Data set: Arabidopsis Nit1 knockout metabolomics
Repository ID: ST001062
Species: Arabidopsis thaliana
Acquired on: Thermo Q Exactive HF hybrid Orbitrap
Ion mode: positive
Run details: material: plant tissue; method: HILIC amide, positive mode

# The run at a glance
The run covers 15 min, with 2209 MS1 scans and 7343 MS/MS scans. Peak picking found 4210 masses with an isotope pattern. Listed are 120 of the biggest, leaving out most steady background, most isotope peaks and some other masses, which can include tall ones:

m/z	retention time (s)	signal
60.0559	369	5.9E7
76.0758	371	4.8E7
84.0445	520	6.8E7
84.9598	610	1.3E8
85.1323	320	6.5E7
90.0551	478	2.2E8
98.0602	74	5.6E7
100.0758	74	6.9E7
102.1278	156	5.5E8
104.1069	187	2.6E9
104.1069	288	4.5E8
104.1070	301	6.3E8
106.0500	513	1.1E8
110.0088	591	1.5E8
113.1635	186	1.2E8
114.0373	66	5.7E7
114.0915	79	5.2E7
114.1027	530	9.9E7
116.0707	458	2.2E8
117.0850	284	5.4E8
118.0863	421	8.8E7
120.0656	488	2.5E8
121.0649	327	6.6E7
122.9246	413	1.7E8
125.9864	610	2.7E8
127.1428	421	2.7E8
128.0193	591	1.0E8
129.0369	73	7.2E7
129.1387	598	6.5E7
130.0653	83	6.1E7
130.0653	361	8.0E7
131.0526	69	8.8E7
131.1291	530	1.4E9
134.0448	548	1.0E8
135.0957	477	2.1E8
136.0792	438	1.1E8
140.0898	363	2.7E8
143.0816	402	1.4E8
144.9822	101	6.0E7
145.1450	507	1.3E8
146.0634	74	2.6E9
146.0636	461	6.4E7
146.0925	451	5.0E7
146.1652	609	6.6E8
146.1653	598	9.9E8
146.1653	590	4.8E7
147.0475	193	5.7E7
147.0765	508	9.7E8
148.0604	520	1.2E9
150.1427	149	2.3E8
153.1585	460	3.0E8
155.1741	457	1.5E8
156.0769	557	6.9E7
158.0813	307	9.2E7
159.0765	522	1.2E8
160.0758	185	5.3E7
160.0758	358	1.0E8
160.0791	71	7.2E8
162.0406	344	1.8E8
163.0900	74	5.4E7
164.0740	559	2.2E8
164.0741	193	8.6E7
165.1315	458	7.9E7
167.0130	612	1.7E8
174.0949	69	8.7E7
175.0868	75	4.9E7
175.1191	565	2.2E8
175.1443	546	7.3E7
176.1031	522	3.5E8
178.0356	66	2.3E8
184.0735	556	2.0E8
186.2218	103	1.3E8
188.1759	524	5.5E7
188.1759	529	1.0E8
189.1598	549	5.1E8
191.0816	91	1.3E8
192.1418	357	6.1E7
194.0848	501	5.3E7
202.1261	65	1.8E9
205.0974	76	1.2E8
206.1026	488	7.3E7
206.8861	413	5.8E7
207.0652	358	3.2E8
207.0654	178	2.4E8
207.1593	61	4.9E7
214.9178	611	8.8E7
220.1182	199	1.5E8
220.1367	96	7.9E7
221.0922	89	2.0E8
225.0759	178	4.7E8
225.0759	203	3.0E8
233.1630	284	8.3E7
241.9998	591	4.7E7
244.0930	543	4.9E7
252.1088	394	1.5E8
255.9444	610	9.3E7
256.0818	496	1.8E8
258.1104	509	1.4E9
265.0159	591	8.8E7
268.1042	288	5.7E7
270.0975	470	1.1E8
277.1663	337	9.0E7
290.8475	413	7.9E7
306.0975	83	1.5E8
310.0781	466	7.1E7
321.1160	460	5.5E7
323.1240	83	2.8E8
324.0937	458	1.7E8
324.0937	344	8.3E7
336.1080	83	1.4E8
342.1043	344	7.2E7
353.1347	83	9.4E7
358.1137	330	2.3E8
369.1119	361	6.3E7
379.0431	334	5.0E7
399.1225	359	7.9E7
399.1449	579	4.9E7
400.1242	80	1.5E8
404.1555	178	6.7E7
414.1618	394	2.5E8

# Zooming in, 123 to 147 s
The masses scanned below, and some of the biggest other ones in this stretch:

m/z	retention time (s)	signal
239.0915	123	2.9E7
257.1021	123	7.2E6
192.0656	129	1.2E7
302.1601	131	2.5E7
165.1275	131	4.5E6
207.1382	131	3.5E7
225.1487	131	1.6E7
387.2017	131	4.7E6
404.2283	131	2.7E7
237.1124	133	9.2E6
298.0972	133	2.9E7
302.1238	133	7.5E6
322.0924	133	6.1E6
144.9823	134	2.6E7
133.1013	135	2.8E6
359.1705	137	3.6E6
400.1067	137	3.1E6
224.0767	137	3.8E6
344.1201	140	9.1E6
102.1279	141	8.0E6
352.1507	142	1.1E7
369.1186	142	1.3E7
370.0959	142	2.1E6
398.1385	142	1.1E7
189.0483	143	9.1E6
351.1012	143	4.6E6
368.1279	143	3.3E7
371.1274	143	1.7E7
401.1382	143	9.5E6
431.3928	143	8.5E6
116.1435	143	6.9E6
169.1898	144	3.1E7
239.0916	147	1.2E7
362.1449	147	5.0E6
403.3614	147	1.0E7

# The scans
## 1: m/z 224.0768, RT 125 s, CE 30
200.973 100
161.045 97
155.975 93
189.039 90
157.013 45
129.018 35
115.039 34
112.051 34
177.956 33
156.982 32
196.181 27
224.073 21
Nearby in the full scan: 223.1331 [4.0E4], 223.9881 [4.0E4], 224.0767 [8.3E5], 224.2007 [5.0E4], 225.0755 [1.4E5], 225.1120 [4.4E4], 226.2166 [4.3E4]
Ion C7H14NO7+, likely [M+NH4]+ of C7H10O7; structure open.

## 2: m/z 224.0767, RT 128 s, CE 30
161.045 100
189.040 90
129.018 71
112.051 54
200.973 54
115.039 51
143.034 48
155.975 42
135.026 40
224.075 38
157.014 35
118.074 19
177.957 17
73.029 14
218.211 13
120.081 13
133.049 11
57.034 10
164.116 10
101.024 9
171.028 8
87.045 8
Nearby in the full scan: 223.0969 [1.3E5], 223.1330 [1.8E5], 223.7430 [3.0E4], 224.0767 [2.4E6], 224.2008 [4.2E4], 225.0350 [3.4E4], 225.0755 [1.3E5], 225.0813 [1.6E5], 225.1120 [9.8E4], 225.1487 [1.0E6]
Ion C7H14NO7+, likely [M+NH4]+ of C7H10O7; structure open. (p = 0.96).
Structure candidates for C7H10O7 [M+NH4]+, most likely first: 1-methoxypropane-1,2,3-tricarboxylic acid, COC(C(=O)O)C(CC(=O)O)C(=O)O (7%) | 2-hydroxy-2-(2-methoxy-2-oxoethyl)butanedioic acid, COC(=O)CC(O)(CC(=O)O)C(=O)O (5%) | other (88%)
Peak assignments: 57.034 C3H5O+ (C4H9NO6 lost) | 73.029 C3H5O2+ (C4H9NO5 lost) | 87.045 C4H7O2+ (C3H7NO5 lost) | 101.024 C4H5O3+ (C3H9NO4 lost) | 115.039 C5H7O3+ (C2H7NO4 lost) | 129.018 C5H5O4+ | 133.049 C5H9O4+ (C2H5NO3 lost) | 143.034 C6H7O4+ | 157.014 C6H5O5+ | 161.045 C6H9O5+ (CH5NO2 lost) | 189.040 C7H9O6+ (H2O + NH3 lost) | 224.075 C7H14NO7+ (precursor)

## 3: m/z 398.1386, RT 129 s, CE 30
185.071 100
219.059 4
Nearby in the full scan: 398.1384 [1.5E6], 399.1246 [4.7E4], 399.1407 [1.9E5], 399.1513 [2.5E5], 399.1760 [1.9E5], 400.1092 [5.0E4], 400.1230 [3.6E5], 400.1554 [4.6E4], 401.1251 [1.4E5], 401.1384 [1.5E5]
Ion C17H24N3O6S+, likely [M+NH4]+ of C17H20N2O6S; structure open. A better scan would help confirm this. (p = 0.76).
Peak assignments: 185.071 C11H9N2O+

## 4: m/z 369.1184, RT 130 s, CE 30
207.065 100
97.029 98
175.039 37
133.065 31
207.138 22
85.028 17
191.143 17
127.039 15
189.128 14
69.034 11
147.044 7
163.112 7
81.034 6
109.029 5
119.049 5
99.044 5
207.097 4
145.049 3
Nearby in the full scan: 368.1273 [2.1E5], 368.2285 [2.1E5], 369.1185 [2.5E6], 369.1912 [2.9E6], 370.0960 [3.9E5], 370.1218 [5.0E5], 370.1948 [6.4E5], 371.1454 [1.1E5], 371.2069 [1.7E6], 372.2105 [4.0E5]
Tentatively Sinapoylhexoside, COc1cc(C=CC(=O)OC2OC(CO)C(O)C(O)C2O)cc(OC)c1O or a related isomer (C17H22O10, [M+H-H2O]+). (p = 0.60) Likely class: Cinnamic acids and derivatives. The spectrum may be mixed.
Structure candidates for C17H22O10 [M+H-H2O]+, most likely first: Sinapoylhexoside, COc1cc(C=CC(=O)OC2OC(CO)C(O)C(O)C2O)cc(OC)c1O (21%) | COc1cc(C=CC(=O)OC2C(O)C(O)OC(CO)C2O)cc(OC)c1O (7%) | COc1cc(C=CC(=O)OCC(O)C(O)C(O)C(O)C=O)cc(OC)c1O (4%) | other (68%)
Peak assignments: 69.034 C4H5O+ | 81.034 C5H5O+ | 85.028 C4H5O2+ | 97.029 C5H5O2+ | 99.044 C5H7O2+ | 109.029 C6H5O2+ | 119.049 C8H7O+ | 127.039 C6H7O3+ | 133.065 C9H9O+ | 147.044 C9H7O2+ | 163.112 C11H15O+ | 175.039 C10H7O3+ (C7H14O6 lost) | 189.128 C13H17O+ (C4H4O8 lost) | 191.143 C13H19O+ (C4H2O8 lost) | 207.065 C11H11O4+ (C6H10O5 lost) | 207.138 C13H19O2+ (C4H2O7 lost)

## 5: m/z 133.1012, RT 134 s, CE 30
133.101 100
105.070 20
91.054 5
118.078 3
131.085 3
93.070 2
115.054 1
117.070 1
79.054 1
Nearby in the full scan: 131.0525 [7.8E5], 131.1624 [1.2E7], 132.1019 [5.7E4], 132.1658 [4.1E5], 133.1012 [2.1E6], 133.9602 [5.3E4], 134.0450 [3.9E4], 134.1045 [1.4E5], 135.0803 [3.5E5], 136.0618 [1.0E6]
Ion formula C10H13+; adduct and structure open. (p = 1.00).
Peak assignments: 79.054 C6H7+ (C4H6 lost) | 91.054 C7H7+ (C3H6 lost) | 93.070 C7H9+ (C3H4 lost) | 105.070 C8H9+ (C2H4 lost) | 117.070 C9H9+ (CH4 lost) | 118.078 C9H10+• | 133.101 C10H13+ (precursor)

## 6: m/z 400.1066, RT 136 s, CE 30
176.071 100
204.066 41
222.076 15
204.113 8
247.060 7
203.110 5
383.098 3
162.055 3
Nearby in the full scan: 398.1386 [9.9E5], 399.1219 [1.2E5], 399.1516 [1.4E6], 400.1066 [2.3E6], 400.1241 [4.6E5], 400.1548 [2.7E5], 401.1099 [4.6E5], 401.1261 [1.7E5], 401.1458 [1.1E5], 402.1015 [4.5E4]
Ion formula probably C17H22NO8S+. (p = 0.51).
Peak assignments: 176.071 C10H10NO2+ | 204.066 C11H10NO3+ (C6H12O5S lost) | 222.076 C11H12NO4+ (C6H10O4S lost) | 247.060 C13H11O5+ (C4H11NO3S lost)

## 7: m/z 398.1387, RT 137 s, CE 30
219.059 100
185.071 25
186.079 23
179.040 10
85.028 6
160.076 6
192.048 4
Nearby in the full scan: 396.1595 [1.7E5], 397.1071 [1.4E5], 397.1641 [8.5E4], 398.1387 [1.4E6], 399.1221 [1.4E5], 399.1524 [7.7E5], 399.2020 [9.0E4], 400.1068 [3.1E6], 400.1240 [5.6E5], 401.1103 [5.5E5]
Ion C17H24N3O6S+, likely [M+NH4]+ of C17H20N2O6S; structure open. (p = 0.89).
Peak assignments: 85.028 C4H5O2+ | 160.076 C10H10NO+ | 179.040 C9H9NOS+• | 185.071 C11H9N2O+ | 186.079 C11H10N2O+• | 192.048 C10H10NOS+ | 219.059 C11H11N2OS+ (C6H13NO5 lost)

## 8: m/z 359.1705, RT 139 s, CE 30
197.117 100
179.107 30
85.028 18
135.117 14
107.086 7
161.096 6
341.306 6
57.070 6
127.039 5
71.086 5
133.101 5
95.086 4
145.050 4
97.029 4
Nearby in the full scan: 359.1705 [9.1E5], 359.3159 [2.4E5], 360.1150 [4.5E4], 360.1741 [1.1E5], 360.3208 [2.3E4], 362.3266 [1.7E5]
Tentatively CC1(C)CC(OC2OC(CO)C(O)C(O)C2O)CC2(C)OC(=O)C=C12 or a related isomer (C17H26O8, [M+H]+). (p = 0.62). Likely class: Organooxygen compounds.
Peak assignments: 57.070 C4H9+ | 71.086 C5H11+ | 85.028 C4H5O2+ | 107.086 C8H11+ | 127.039 C6H7O3+ | 133.101 C10H13+ | 135.117 C10H15+ | 161.096 C11H13O+ (C6H14O7 lost) | 179.107 C11H15O2+ (C6H12O6 lost) | 197.117 C11H17O3+ (C6H10O5 lost)

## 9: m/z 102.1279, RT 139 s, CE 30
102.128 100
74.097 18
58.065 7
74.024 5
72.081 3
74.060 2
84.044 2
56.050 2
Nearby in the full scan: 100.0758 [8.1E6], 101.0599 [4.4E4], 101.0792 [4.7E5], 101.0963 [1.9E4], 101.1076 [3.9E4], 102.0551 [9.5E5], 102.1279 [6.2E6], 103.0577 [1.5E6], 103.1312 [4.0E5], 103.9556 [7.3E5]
Ion C6H16N+, likely [M+H]+ of C6H15N; structure open. (p = 0.90). Likely class: Organonitrogen compounds.
Structure candidates for C6H15N [M+H]+, most likely first: Triethylamine, CCN(CC)CC (22%) | other (78%)
Peak assignments: 58.065 C3H8N+ (C3H8 lost) | 72.081 C4H10N+ (C2H6 lost) | 74.097 C4H12N+ (C2H4 lost) | 102.128 C6H16N+ (precursor)

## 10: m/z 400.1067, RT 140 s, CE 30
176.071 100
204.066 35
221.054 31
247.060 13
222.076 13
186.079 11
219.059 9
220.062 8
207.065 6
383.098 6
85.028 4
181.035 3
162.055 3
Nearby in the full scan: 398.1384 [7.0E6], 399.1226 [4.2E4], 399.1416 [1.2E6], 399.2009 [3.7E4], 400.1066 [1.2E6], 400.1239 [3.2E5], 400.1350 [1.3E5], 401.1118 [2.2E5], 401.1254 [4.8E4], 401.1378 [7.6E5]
Ion formula probably C17H22NO8S+. This ion alone may not settle the call. (p = 0.73).
Peak assignments: 176.071 C10H10NO2+ | 204.066 C11H10NO3+ (C6H12O5S lost) | 207.065 C11H11O4+ (C6H11NO4S lost) | 222.076 C11H12NO4+ (C6H10O4S lost) | 247.060 C13H11O5+ (C4H11NO3S lost)

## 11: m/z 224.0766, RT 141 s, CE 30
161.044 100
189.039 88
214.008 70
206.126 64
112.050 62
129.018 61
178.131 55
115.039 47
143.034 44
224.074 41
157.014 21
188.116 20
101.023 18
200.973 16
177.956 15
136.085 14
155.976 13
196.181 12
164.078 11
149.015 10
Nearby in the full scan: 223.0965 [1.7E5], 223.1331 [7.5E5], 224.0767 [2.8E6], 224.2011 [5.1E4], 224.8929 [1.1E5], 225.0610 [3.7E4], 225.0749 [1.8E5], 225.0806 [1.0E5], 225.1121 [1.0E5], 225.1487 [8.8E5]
Ion C7H14NO7+, likely [M+NH4]+ of C7H10O7; structure open. A better scan would help confirm this. (p = 0.92).
Peak assignments: 101.023 C4H5O3+ (C3H9NO4 lost) | 115.039 C5H7O3+ (C2H7NO4 lost) | 129.018 C5H5O4+ | 143.034 C6H7O4+ | 157.014 C6H5O5+ | 161.044 C6H9O5+ (CH5NO2 lost) | 189.039 C7H9O6+ (H2O + NH3 lost) | 224.074 C7H14NO7+ (precursor)

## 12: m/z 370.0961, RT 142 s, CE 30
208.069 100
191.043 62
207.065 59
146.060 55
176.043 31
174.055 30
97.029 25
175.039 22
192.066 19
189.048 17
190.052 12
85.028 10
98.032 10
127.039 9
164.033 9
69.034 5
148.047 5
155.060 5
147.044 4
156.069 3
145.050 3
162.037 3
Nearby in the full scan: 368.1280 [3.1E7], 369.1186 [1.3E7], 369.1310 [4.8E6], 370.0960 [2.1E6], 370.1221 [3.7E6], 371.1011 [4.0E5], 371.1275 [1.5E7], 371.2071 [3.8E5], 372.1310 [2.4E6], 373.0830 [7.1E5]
Ion C16H20NO7S+, likely [M+H]+ of C16H19NO7S; structure open. A better scan would help confirm this. (p = 0.89) The spectrum may be mixed.
Peak assignments: 69.034 C4H5O+ | 85.028 C4H5O2+ | 97.029 C5H5O2+ | 127.039 C6H7O3+ | 146.060 C9H8NO+ | 174.055 C10H8NO2+ (C6H12O5S lost) | 175.039 C10H7O3+ (C6H13NO4S lost) | 192.066 C10H10NO3+ (C6H10O4S lost) | 207.065 C11H11O4+ (C5H9NO3S lost)

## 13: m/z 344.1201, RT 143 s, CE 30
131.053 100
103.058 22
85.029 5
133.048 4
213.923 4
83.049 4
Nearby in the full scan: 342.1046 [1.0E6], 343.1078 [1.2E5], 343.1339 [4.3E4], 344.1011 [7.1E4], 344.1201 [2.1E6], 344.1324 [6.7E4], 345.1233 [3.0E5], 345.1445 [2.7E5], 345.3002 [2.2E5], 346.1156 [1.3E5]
Ion C12H26NO6S2+, likely [M+NH4]+ of C12H22O6S2; structure open. (p = 0.89).
Structure candidates for C12H22O6S2 [M+NH4]+, most likely first: CSCCCCC(=O)SC1OC(CO)C(O)C(O)C1O (in silico) (21%) | other (79%)
Peak assignments: 85.029 C4H5O2+ | 103.058 C5H11S+ | 131.053 C6H11OS+

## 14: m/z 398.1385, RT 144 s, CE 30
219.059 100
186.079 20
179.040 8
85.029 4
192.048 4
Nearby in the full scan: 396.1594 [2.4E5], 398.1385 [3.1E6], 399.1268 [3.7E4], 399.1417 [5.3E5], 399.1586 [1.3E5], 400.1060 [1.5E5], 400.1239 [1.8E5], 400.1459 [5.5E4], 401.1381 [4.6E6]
Ion C17H24N3O6S+, likely [M+NH4]+ of C17H20N2O6S; structure open. (p = 0.89).
Peak assignments: 85.029 C4H5O2+ | 186.079 C11H10N2O+• | 192.048 C10H10NOS+ | 219.059 C11H11N2OS+ (C6H13NO5 lost)

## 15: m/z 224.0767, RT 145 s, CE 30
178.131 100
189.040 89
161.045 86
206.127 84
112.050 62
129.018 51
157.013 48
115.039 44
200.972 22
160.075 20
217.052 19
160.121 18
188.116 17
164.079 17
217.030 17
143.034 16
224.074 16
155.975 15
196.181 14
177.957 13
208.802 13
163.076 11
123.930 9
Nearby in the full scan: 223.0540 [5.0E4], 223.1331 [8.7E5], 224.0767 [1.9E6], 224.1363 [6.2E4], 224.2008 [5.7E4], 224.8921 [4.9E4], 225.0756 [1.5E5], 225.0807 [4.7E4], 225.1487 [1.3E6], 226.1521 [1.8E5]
Ion formula C7H14NO7+; adduct and structure open. A better scan would help confirm this.

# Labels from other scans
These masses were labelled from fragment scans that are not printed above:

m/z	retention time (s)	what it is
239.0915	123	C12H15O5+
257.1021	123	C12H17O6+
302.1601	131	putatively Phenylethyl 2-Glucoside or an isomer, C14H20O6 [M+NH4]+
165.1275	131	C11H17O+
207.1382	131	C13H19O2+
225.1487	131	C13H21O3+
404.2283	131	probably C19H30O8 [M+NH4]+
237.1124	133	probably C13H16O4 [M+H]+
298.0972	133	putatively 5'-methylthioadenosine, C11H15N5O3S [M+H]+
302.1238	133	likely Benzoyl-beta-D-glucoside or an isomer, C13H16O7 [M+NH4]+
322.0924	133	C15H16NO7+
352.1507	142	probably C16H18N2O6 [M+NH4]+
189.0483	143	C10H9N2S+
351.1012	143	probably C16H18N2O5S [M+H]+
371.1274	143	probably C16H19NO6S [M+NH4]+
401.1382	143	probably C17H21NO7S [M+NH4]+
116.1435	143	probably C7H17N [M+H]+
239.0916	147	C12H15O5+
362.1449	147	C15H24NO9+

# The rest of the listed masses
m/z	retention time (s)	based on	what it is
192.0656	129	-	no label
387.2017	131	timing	probably [M+H]+ of the molecule that gives 404.2283 (C19H30O8)
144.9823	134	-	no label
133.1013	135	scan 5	C10H13+
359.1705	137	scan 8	tentatively CC1(C)CC(OC2OC(CO)C(O)C(O)C2O)CC2(C)OC(=O)C=C12 or an isomer, C17H26O8 [M+H]+
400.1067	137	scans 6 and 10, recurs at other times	tentatively C17H22NO8S+ (perhaps background, or a peak's tail)
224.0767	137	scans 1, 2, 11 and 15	probably C7H10O7 [M+NH4]+
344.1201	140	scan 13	probably C12H22O6S2 [M+NH4]+
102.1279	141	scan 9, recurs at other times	probably C6H15N [M+H]+ (perhaps background, or a peak's tail)
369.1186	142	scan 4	tentatively Sinapoylhexoside or an isomer, C17H22O10 [M+H-H2O]+ (the spectrum may be mixed)
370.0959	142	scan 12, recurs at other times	probably C16H19NO7S [M+H]+ (the spectrum may be mixed) (perhaps background, or a peak's tail)
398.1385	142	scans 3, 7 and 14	probably C17H20N2O6S [M+NH4]+
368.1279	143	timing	probably [M+NH4]+ of the molecule that gives 351.1012 (C16H18N2O5S)
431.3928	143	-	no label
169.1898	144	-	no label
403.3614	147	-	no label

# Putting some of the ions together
- At 131 s, 2 masses probably come from one molecule, C19H30O8: 404.2283 [M+NH4]+ and 387.2017 [M+H]+.
- At 143 s, 2 masses probably come from one molecule, C16H18N2O5S: 351.1012 [M+H]+ and 368.1279 [M+NH4]+.